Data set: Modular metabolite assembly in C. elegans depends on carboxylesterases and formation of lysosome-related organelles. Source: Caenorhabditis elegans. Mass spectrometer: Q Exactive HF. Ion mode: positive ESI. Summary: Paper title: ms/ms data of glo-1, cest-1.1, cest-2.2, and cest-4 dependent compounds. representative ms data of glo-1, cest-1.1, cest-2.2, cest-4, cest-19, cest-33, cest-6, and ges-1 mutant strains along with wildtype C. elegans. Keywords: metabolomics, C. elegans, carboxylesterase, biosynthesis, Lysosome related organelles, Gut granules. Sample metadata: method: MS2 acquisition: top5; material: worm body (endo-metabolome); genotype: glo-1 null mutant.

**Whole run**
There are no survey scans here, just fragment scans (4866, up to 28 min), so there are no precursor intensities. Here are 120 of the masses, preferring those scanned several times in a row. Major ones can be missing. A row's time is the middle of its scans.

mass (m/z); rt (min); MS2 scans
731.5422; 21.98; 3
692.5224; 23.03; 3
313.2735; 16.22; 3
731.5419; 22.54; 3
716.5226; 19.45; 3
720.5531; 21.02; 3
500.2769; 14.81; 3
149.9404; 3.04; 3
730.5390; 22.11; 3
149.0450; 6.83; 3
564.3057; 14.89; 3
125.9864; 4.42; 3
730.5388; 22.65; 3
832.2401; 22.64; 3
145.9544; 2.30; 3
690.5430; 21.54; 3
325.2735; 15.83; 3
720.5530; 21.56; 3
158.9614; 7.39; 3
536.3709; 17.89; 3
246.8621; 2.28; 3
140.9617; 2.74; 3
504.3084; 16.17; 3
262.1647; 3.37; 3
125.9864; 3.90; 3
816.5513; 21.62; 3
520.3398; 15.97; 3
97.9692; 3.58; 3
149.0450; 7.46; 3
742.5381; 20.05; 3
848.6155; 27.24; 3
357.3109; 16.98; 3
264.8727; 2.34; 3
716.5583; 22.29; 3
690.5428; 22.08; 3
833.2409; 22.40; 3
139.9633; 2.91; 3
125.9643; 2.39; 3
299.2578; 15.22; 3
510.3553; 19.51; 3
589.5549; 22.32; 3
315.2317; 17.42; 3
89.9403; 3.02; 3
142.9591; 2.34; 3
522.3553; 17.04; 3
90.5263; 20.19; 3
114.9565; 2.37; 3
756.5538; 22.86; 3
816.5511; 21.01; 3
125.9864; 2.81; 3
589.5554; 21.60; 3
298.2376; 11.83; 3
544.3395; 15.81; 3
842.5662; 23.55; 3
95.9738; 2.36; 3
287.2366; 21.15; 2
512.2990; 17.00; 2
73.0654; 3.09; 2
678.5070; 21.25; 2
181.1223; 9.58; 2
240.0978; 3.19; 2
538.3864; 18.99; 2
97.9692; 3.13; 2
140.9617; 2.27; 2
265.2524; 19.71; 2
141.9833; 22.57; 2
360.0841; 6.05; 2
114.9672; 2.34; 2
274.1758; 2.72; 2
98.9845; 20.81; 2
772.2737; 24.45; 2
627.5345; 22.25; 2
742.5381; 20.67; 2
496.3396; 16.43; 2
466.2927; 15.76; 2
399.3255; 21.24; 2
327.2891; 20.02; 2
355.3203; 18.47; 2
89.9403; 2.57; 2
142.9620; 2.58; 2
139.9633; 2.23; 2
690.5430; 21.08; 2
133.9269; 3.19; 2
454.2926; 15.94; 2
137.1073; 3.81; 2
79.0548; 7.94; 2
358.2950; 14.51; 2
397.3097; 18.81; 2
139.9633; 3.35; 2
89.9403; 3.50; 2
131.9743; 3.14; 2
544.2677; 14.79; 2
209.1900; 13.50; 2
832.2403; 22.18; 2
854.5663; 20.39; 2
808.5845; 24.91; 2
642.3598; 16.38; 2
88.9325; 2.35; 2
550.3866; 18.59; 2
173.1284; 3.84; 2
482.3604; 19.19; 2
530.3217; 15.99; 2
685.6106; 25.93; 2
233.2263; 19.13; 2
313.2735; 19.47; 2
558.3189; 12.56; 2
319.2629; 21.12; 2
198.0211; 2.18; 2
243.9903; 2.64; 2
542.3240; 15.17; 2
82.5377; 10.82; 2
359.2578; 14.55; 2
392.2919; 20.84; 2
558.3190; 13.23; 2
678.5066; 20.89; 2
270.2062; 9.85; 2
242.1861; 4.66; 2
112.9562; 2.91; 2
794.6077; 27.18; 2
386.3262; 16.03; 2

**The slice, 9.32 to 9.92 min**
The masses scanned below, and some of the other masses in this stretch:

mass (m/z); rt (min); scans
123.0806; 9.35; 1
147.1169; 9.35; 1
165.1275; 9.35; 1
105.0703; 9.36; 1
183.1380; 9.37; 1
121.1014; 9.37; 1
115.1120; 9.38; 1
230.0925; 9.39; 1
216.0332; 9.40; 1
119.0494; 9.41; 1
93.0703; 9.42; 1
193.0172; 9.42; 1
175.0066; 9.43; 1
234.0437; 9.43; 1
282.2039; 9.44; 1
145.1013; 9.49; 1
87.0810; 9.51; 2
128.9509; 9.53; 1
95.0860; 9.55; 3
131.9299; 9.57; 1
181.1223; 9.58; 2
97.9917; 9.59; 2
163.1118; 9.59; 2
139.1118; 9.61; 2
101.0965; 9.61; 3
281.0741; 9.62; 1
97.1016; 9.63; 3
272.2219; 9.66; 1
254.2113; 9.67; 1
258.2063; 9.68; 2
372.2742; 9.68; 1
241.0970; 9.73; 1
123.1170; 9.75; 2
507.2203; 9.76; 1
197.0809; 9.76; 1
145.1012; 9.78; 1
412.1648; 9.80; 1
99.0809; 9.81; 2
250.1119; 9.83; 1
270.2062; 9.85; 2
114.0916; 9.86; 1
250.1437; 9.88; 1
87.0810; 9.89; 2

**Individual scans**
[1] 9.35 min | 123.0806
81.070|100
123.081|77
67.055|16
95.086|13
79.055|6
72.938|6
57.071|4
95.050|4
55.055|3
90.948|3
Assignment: The ion is C8H11O+. (p = 1.00).
Fragment ions: m/z 57.071 C4H9+; m/z 67.055 C5H7+; m/z 79.055 C6H7+; m/z 81.070 C6H9+; m/z 95.086 C7H11+; m/z 123.081 precursor

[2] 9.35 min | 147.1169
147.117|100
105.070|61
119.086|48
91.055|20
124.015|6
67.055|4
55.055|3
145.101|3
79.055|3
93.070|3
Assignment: The ion is C11H15+. (p = 1.00).
Fragment ions: m/z 55.055 C4H7+; m/z 67.055 C5H7+; m/z 79.055 C6H7+; m/z 91.055 C7H7+; m/z 93.070 C7H9+; m/z 105.070 C8H9+; m/z 119.086 C9H11+; m/z 147.117 precursor

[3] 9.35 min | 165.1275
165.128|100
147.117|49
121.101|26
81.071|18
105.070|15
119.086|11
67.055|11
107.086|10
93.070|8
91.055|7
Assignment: The ion is C11H17O+. (p = 1.00). Class: Organooxygen compounds.
Fragment ions: m/z 67.055 C5H7+; m/z 81.071 C6H9+; m/z 91.055 C7H7+; m/z 93.070 C7H9+; m/z 105.070 C8H9+; m/z 107.086 C8H11+; m/z 119.086 C9H11+; m/z 121.101 C9H13+; m/z 147.117 C11H15+; m/z 165.128 precursor

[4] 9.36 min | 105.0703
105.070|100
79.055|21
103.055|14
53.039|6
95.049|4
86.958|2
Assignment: The ion is C8H9+. (p = 1.00).
Fragment ions: m/z 53.039 C4H5+; m/z 79.055 C6H7+; m/z 105.070 precursor

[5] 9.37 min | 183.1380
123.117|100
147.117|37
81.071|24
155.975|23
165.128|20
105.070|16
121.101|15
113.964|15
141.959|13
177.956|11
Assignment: Likely formula C11H18O2 ([M+H]+, ion C11H19O2+). (p = 0.77).
Ranked candidates for C11H18O2 [M+H]+: 0.09 CC1(C)CCCC2(C)OC(=O)CC12; 0.07 6-(3-hexenyl)tetrahydro-2H-pyran-2-one, CCC=CCCC1CCCC(=O)O1; 0.84 not listed
Fragment ions: m/z 81.071 C6H9+; m/z 105.070 C8H9+; m/z 121.101 C9H13+; m/z 123.117 C9H15+; m/z 147.117 C11H15+; m/z 165.128 C11H17O+

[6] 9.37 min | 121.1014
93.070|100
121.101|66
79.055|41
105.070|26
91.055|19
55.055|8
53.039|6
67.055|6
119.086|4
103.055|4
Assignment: The ion is C9H13+. (p = 1.00).
Fragment ions: m/z 53.039 C4H5+; m/z 55.055 C4H7+; m/z 67.055 C5H7+; m/z 79.055 C6H7+; m/z 91.055 C7H7+; m/z 93.070 C7H9+; m/z 105.070 C8H9+; m/z 121.101 precursor

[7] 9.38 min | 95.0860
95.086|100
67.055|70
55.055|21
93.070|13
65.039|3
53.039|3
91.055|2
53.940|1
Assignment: The ion is C7H11+. (p = 1.00).
Ranked candidates for C7H12O [M+H-H2O]+: 0.13 2E,4Z-Heptadien-1-ol, CCC=CC=CCO; 0.87 not listed
Fragment ions: m/z 53.039 C4H5+; m/z 55.055 C4H7+; m/z 65.039 C5H5+; m/z 67.055 C5H7+; m/z 95.086 precursor

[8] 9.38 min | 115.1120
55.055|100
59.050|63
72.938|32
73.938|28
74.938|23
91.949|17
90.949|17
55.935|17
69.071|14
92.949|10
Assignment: Likely formula C7H14O ([M+H]+, ion C7H15O+). (p = 0.85).
Ranked candidates for C7H14O [M+H]+: 0.20 5-Methyl-2-hexanone, CC(=O)CCC(C)C; 0.09 Heptanal, CCCCCCC=O; 0.06 4-methyl-2-hexanone, CCC(C)CC(C)=O; 0.05 3-Heptanone, CCCCC(=O)CC; 0.03 5-Methylhexan-3-one, CCC(=O)CC(C)C; 0.57 not listed
Fragment ions: m/z 55.055 C4H7+; m/z 59.050 C3H7O+; m/z 69.071 C5H9+

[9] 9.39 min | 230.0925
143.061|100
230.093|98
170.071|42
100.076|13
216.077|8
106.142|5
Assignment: Likely formula C12H11N3O2 ([M+H]+, ion C12H12N3O2+). (p = 0.99). Class: Diazines.
Ranked candidates for C12H11N3O2 [M+H]+: 0.13 methyl 6-anilinopyrimidine-4-carboxylate, COC(=O)c1cc(Nc2ccccc2)ncn1; 0.07 methyl 3-amino-6-phenylpyrazine-2-carboxylate, COC(=O)c1nc(-c2ccccc2)cnc1N; 0.80 not listed
Fragment ions: m/z 143.061 C9H7N2+; m/z 170.071 C10H8N3+; m/z 216.077 C11H10N3O2+; m/z 230.093 precursor

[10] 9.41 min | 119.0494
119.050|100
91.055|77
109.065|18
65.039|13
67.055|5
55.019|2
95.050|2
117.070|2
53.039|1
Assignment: The ion is C8H7O+. (p = 1.00).
Fragment ions: m/z 65.039 C5H5+; m/z 91.055 C7H7+; m/z 119.050 precursor

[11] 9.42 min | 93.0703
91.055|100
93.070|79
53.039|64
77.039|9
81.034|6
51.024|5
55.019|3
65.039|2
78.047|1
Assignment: The ion is C7H9+.

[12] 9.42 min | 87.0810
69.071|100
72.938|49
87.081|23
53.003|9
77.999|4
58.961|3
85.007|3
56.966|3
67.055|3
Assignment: The ion is C5H11O+. (p = 0.92).
Ranked candidates for C5H10O [M+H]+: 0.18 Cyclopentanol, OC1CCCC1; 0.05 2-methyl-3-buten-2-ol, C=CC(C)(C)O; 0.05 2-Methyltetrahydrofuran, CC1CCCO1; 0.03 3-Methyl-3-buten-2-ol, (R)-, C=C(C)C(C)O; 0.69 not listed
Fragment ions: m/z 69.071 C5H9+; m/z 87.081 precursor

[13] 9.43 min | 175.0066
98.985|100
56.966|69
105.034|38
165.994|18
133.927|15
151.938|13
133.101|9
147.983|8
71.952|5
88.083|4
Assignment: Likely inorganic or metal-containing ion. (p = 0.65)

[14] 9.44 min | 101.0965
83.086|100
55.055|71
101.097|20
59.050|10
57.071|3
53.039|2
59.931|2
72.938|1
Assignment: Likely formula C6H12O ([M+H]+, ion C6H13O+). (p = 0.74).
Fragment ions: m/z 55.055 C4H7+; m/z 59.050 C3H7O+; m/z 83.086 C6H11+; m/z 101.097 precursor

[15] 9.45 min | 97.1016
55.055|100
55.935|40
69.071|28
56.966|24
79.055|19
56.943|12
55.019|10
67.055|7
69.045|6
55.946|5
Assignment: Precursor loses C2H4 to 69.071, C3H6 to 55.055. Fragments with one fitting formula: 69.071 C5H9+, 67.055 C5H7+.

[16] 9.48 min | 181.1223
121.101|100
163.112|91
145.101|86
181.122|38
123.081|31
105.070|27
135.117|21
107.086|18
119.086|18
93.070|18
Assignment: The ion is C11H17O2+. (p = 1.00).
Fragment ions: m/z 93.070 C7H9+; m/z 105.070 C8H9+; m/z 107.086 C8H11+; m/z 119.086 C9H11+; m/z 121.101 C9H13+; m/z 123.081 C8H11O+; m/z 135.117 C10H15+; m/z 145.101 C11H13+; m/z 163.112 C11H15O+; m/z 181.122 precursor

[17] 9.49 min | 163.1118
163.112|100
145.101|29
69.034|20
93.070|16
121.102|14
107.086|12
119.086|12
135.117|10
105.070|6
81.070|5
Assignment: The ion is C11H15O+. (p = 1.00).
Ranked candidates for C11H16O2 [M+H-H2O]+: 0.23 Dihydroactinidiolide, CC1(C)CCCC2(C)OC(=O)C=C12; 0.77 not listed
Fragment ions: m/z 69.034 C4H5O+; m/z 81.070 C6H9+; m/z 93.070 C7H9+; m/z 105.070 C8H9+; m/z 107.086 C8H11+; m/z 119.086 C9H11+; m/z 121.102 C9H13+; m/z 135.117 C10H15+; m/z 145.101 C11H13+; m/z 163.112 precursor

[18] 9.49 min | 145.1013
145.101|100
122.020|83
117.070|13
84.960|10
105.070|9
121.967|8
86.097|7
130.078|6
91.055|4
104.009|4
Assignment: The ion is C11H13+. This ion alone may not settle the call.

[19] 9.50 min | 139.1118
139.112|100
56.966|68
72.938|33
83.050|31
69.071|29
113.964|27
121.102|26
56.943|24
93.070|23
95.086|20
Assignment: The ion is C9H15O+.

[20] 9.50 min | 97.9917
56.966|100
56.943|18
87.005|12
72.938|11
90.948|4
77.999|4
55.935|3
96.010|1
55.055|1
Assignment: Likely inorganic or metal-containing ion. (p = 0.80)

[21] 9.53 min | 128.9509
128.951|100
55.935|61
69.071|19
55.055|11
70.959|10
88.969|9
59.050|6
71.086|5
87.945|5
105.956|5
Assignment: Unassigned.

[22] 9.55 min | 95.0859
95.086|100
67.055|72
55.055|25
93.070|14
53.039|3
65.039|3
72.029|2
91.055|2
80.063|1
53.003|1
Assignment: The ion is C7H11+. (p = 1.00).
Ranked candidates for C7H12O [M+H-H2O]+: 0.13 2E,4Z-Heptadien-1-ol, CCC=CC=CCO; 0.87 not listed
Fragment ions: m/z 53.039 C4H5+; m/z 55.055 C4H7+; m/z 67.055 C5H7+; m/z 95.086 precursor

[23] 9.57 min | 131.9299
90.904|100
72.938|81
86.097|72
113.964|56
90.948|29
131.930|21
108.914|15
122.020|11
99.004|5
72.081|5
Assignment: Likely inorganic or metal-containing ion. (p = 0.80)

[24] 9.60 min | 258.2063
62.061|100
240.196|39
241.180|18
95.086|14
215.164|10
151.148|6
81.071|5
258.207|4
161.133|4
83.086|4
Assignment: Likely formula C14H27NO3 ([M+H]+, ion C14H28NO3+). (p = 0.99). Class: Organonitrogen compounds.
Ranked candidates for C14H27NO3 [M+H]+: 0.15 CCC(=O)CCCCCCCCC(=O)NCCO (in silico); 0.04 CC(=O)CCCCCCCCCC(=O)NCCO (in silico); 0.81 not listed
Fragment ions: m/z 62.061 C2H8NO+; m/z 81.071 C6H9+; m/z 83.086 C6H11+; m/z 95.086 C7H11+; m/z 151.148 C11H19+; m/z 161.133 C12H17+; m/z 240.196 C14H26NO2+; m/z 258.207 precursor

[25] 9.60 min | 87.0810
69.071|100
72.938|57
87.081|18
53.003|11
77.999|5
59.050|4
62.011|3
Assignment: The ion is C5H11O+. (p = 0.92).
Ranked candidates for C5H10O [M+H]+: 0.18 Cyclopentanol, OC1CCCC1; 0.05 2-methyl-3-buten-2-ol, C=CC(C)(C)O; 0.05 2-Methyltetrahydrofuran, CC1CCCO1; 0.03 3-Methyl-3-buten-2-ol, (R)-, C=C(C)C(C)O; 0.69 not listed
Fragment ions: m/z 69.071 C5H9+; m/z 87.081 precursor

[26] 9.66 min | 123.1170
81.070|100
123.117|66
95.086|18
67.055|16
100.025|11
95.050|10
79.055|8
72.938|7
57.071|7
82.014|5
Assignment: The ion is C9H15+. (p = 1.00).
Fragment ions: m/z 57.071 C4H9+; m/z 67.055 C5H7+; m/z 79.055 C6H7+; m/z 81.070 C6H9+; m/z 95.086 C7H11+; m/z 123.117 precursor

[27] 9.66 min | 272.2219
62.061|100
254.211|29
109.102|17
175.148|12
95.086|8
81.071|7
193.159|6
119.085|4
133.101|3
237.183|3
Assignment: Likely formula C15H29NO3 ([M+H]+, ion C15H30NO3+). (p = 0.86).
Ranked candidates for C15H29NO3 [M+H]+: 0.14 CC(=O)CCCCCCCCCCC(=O)NCCO (in silico); 0.86 not listed
Fragment ions: m/z 62.061 C2H8NO+; m/z 81.071 C6H9+; m/z 95.086 C7H11+; m/z 109.102 C8H13+; m/z 175.148 C13H19+; m/z 193.159 C13H21O+

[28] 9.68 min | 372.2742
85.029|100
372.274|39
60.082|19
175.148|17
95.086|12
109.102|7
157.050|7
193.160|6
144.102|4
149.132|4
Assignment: Lipid: CAR 13:1;O (C20H37NO5, [M+H]+). The places of the oxygens and of any double bond are not determined.
Fragment ions: m/z 60.082 C3H10N+; m/z 85.029 C4H5O2+; m/z 95.086 C7H11+; m/z 109.102 C8H13+; m/z 144.102 C7H14NO2+; m/z 149.132 C11H17+; m/z 157.050 C7H9O4+; m/z 175.148 C13H19+; m/z 193.160 C13H21O+; m/z 372.274 precursor

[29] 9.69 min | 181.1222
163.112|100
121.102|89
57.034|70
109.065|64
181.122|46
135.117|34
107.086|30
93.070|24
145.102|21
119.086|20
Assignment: The ion is C11H17O2+. This ion alone may not settle the call. (p = 0.96).
Fragment ions: m/z 57.034 C3H5O+; m/z 93.070 C7H9+; m/z 107.086 C8H11+; m/z 109.065 C7H9O+; m/z 119.086 C9H11+; m/z 121.102 C9H13+; m/z 135.117 C10H15+; m/z 145.102 C11H13+; m/z 163.112 C11H15O+; m/z 181.122 precursor

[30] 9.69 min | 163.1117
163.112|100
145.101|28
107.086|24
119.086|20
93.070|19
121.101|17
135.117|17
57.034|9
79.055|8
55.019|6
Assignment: The ion is C11H15O+. (p = 1.00).
Fragment ions: m/z 55.019 C3H3O+; m/z 57.034 C3H5O+; m/z 79.055 C6H7+; m/z 93.070 C7H9+; m/z 107.086 C8H11+; m/z 119.086 C9H11+; m/z 121.101 C9H13+; m/z 135.117 C10H15+; m/z 145.101 C11H13+; m/z 163.112 precursor

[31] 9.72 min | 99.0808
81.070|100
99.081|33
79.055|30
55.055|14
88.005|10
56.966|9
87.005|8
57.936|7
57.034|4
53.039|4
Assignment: The ion is C6H11O+. May be an in-source fragment. (p = 1.00).
Fragment ions: m/z 53.039 C4H5+; m/z 55.055 C4H7+; m/z 57.034 C3H5O+; m/z 81.070 C6H9+; m/z 99.081 precursor

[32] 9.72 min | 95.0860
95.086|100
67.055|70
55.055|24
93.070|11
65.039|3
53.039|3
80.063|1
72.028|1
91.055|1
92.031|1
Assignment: The ion is C7H11+. (p = 1.00).
Ranked candidates for C7H12O [M+H-H2O]+: 0.13 2E,4Z-Heptadien-1-ol, CCC=CC=CCO; 0.87 not listed
Fragment ions: m/z 53.039 C4H5+; m/z 55.055 C4H7+; m/z 65.039 C5H5+; m/z 67.055 C5H7+; m/z 95.086 precursor

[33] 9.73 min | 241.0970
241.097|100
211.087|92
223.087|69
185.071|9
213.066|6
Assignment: Likely formula C14H12N2O2 ([M+H]+, ion C14H13N2O2+). (p = 1.00).
Ranked candidates for C14H12N2O2 [M+H]+: 0.21 3-hydroxy-1-(9H-pyrido[3,4-b]indol-1-yl)propan-1-one, O=C(CCO)c1nccc2c1[nH]c1ccccc12 (in silico); 0.79 not listed
Fragment ions: m/z 185.071 C11H9N2O+; m/z 211.087 C13H11N2O+; m/z 213.066 C12H9N2O2+; m/z 223.087 C14H11N2O+; m/z 241.097 precursor

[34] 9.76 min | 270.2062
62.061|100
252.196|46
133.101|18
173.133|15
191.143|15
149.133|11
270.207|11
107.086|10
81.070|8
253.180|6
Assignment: The ion is C15H28NO3+. (p = 0.99). Class: Organonitrogen compounds.
Fragment ions: m/z 62.061 C2H8NO+; m/z 81.070 C6H9+; m/z 107.086 C8H11+; m/z 133.101 C10H13+; m/z 149.133 C11H17+; m/z 173.133 C13H17+; m/z 191.143 C13H19O+; m/z 252.196 C15H26NO2+; m/z 253.180 C15H25O3+; m/z 270.207 precursor

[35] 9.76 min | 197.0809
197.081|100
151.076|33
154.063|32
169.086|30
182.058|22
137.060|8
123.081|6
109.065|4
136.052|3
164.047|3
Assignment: Likely formula C10H12O4 ([M+H]+, ion C10H13O4+). (p = 0.98).
Ranked candidates for C10H12O4 [M+H]+: 0.07 2,6-dimethoxy-3,5-dimethylcyclohexa-2,5-diene-1,4-dione, COC1=C(C)C(=O)C(C)=C(OC)C1=O; 0.05 Aurantiogliocladin, COC1=C(OC)C(=O)C(C)=C(C)C1=O; 0.04 4,5-dimethoxy-3,6-dimethylcyclohexa-3,5-diene-1,2-dione, COC1=C(C)C(=O)C(=O)C(C)=C1OC; 0.84 not listed
Fragment ions: m/z 109.065 C7H9O+; m/z 123.081 C8H11O+; m/z 136.052 C8H8O2+•; m/z 137.060 C8H9O2+; m/z 151.076 C9H11O2+; m/z 154.063 C8H10O3+•; m/z 169.086 C9H13O3+; m/z 182.058 C9H10O4+•; m/z 197.081 precursor

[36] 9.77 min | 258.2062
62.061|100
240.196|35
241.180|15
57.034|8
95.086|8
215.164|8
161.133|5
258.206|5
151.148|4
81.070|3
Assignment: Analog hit: N-lauroylethanolamine | CCCCCCCCCCCC(=O)NCCO | [M+H]+ | delta +13.9793 | +O -H2. Formula C14H27NO3, [M+H]+. Treat the relationship as a lead only.
Fragment ions: m/z 62.061 C2H8NO+; m/z 81.070 C6H9+; m/z 95.086 C7H11+; m/z 240.196 C14H26NO2+; m/z 258.206 precursor

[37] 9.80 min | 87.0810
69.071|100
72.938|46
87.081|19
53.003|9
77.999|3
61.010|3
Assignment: The ion is C5H11O+. (p = 0.92).
Ranked candidates for C5H10O [M+H]+: 0.18 Cyclopentanol, OC1CCCC1; 0.05 2-methyl-3-buten-2-ol, C=CC(C)(C)O; 0.05 2-Methyltetrahydrofuran, CC1CCCO1; 0.03 3-Methyl-3-buten-2-ol, (R)-, C=C(C)C(C)O; 0.69 not listed
Fragment ions: m/z 69.071 C5H9+; m/z 87.081 precursor

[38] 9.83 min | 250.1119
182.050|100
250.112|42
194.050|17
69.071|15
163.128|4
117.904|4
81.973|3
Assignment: Likely formula C11H15N5S ([M+H]+, ion C11H16N5S+). (p = 0.98).
Ranked candidates for C11H15N5S [M+H]+: 0.36 N-(3-methylbut-2-enyl)-2-methylsulfanyl-7H-purin-6-amine, CSc1nc(NCC=C(C)C)c2[nH]cnc2n1; 0.64 not listed
Fragment ions: m/z 69.071 C5H9+; m/z 182.050 C6H8N5S+; m/z 194.050 C7H8N5S+; m/z 250.112 precursor

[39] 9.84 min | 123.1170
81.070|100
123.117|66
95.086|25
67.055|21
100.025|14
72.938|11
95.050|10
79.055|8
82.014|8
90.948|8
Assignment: The ion is C9H15+. (p = 1.00).
Fragment ions: m/z 67.055 C5H7+; m/z 79.055 C6H7+; m/z 81.070 C6H9+; m/z 95.086 C7H11+; m/z 123.117 precursor

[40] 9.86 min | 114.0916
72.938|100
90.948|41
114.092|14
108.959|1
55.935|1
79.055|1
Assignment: The ion is C6H12NO+. This ion alone may not settle the call. Some main peaks are unassigned, so the spectrum may be mixed.

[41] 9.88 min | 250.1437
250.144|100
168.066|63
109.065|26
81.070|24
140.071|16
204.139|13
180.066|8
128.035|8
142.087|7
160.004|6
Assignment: The ion is C14H20NO3+. (p = 1.00).
Fragment ions: m/z 81.070 C6H9+; m/z 109.065 C7H9O+; m/z 128.035 C5H6NO3+; m/z 140.071 C7H10NO2+; m/z 142.087 C7H12NO2+; m/z 168.066 C8H10NO3+; m/z 180.066 C9H10NO3+; m/z 204.139 C13H18NO+; m/z 250.144 precursor

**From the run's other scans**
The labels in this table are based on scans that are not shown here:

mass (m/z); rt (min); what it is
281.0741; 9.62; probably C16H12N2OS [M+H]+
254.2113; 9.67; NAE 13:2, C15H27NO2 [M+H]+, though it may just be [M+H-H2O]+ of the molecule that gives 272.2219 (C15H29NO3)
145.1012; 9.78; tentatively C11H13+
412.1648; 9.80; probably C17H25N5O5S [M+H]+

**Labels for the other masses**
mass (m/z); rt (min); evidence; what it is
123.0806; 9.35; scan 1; C8H11O+
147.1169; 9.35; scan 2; C11H15+
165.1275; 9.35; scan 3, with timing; probably [M+H-H2O]+ of the molecule that gives 183.1380 (C11H18O2)
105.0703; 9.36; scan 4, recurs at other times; C8H9+ (perhaps background, or a peak's tail)
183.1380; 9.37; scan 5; probably C11H18O2 [M+H]+
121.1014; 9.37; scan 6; C9H13+
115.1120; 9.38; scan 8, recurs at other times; probably C7H14O [M+H]+ (perhaps background, or a peak's tail)
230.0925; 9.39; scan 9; probably C12H11N3O2 [M+H]+
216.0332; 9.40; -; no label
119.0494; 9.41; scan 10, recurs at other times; C8H7O+ (perhaps background, or a peak's tail)
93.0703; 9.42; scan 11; probably C7H9+
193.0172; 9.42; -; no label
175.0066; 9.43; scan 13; probably an inorganic or metal-containing ion
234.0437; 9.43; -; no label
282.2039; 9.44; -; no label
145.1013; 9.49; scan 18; probably C11H13+
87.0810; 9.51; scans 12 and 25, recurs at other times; C5H11O+ (perhaps background, or a peak's tail)
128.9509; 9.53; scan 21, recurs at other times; no label (perhaps background, or a peak's tail)
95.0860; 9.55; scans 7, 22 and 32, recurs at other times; C7H11+ (perhaps background, or a peak's tail)
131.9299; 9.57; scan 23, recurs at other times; probably an inorganic or metal-containing ion (perhaps background, or a peak's tail)
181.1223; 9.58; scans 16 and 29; C11H17O2+
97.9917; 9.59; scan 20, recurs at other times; probably an inorganic or metal-containing ion (perhaps background, or a peak's tail)
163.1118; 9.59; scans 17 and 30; C11H15O+
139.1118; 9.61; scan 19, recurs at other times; probably C9H15O+ (perhaps background, or a peak's tail)
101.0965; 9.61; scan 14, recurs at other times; probably C6H12O [M+H]+ (perhaps background, or a peak's tail)
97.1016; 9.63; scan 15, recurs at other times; no label (perhaps background, or a peak's tail)
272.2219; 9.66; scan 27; probably C15H29NO3 [M+H]+
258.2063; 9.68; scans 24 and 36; probably C14H27NO3 [M+H]+
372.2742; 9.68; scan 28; CAR 13:1;O, C20H37NO5 [M+H]+
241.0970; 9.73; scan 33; probably C14H12N2O2 [M+H]+
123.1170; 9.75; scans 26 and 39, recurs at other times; C9H15+ (perhaps background, or a peak's tail)
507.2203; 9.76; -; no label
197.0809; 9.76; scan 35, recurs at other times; probably C10H12O4 [M+H]+ (perhaps background, or a peak's tail)
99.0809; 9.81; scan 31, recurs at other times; C6H11O+ (perhaps background, or a peak's tail)
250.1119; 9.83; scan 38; probably C11H15N5S [M+H]+
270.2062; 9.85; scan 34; C15H28NO3+
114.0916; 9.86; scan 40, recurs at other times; probably C6H12NO+ (the spectrum may be mixed) (perhaps background, or a peak's tail)
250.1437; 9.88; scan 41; C14H20NO3+
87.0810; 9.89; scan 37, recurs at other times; C5H11O+ (perhaps background, or a peak's tail)

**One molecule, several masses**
- At 9.37 min, 2 masses probably come from one molecule, C11H18O2: 183.1380 [M+H]+ and 165.1275 [M+H-H2O]+.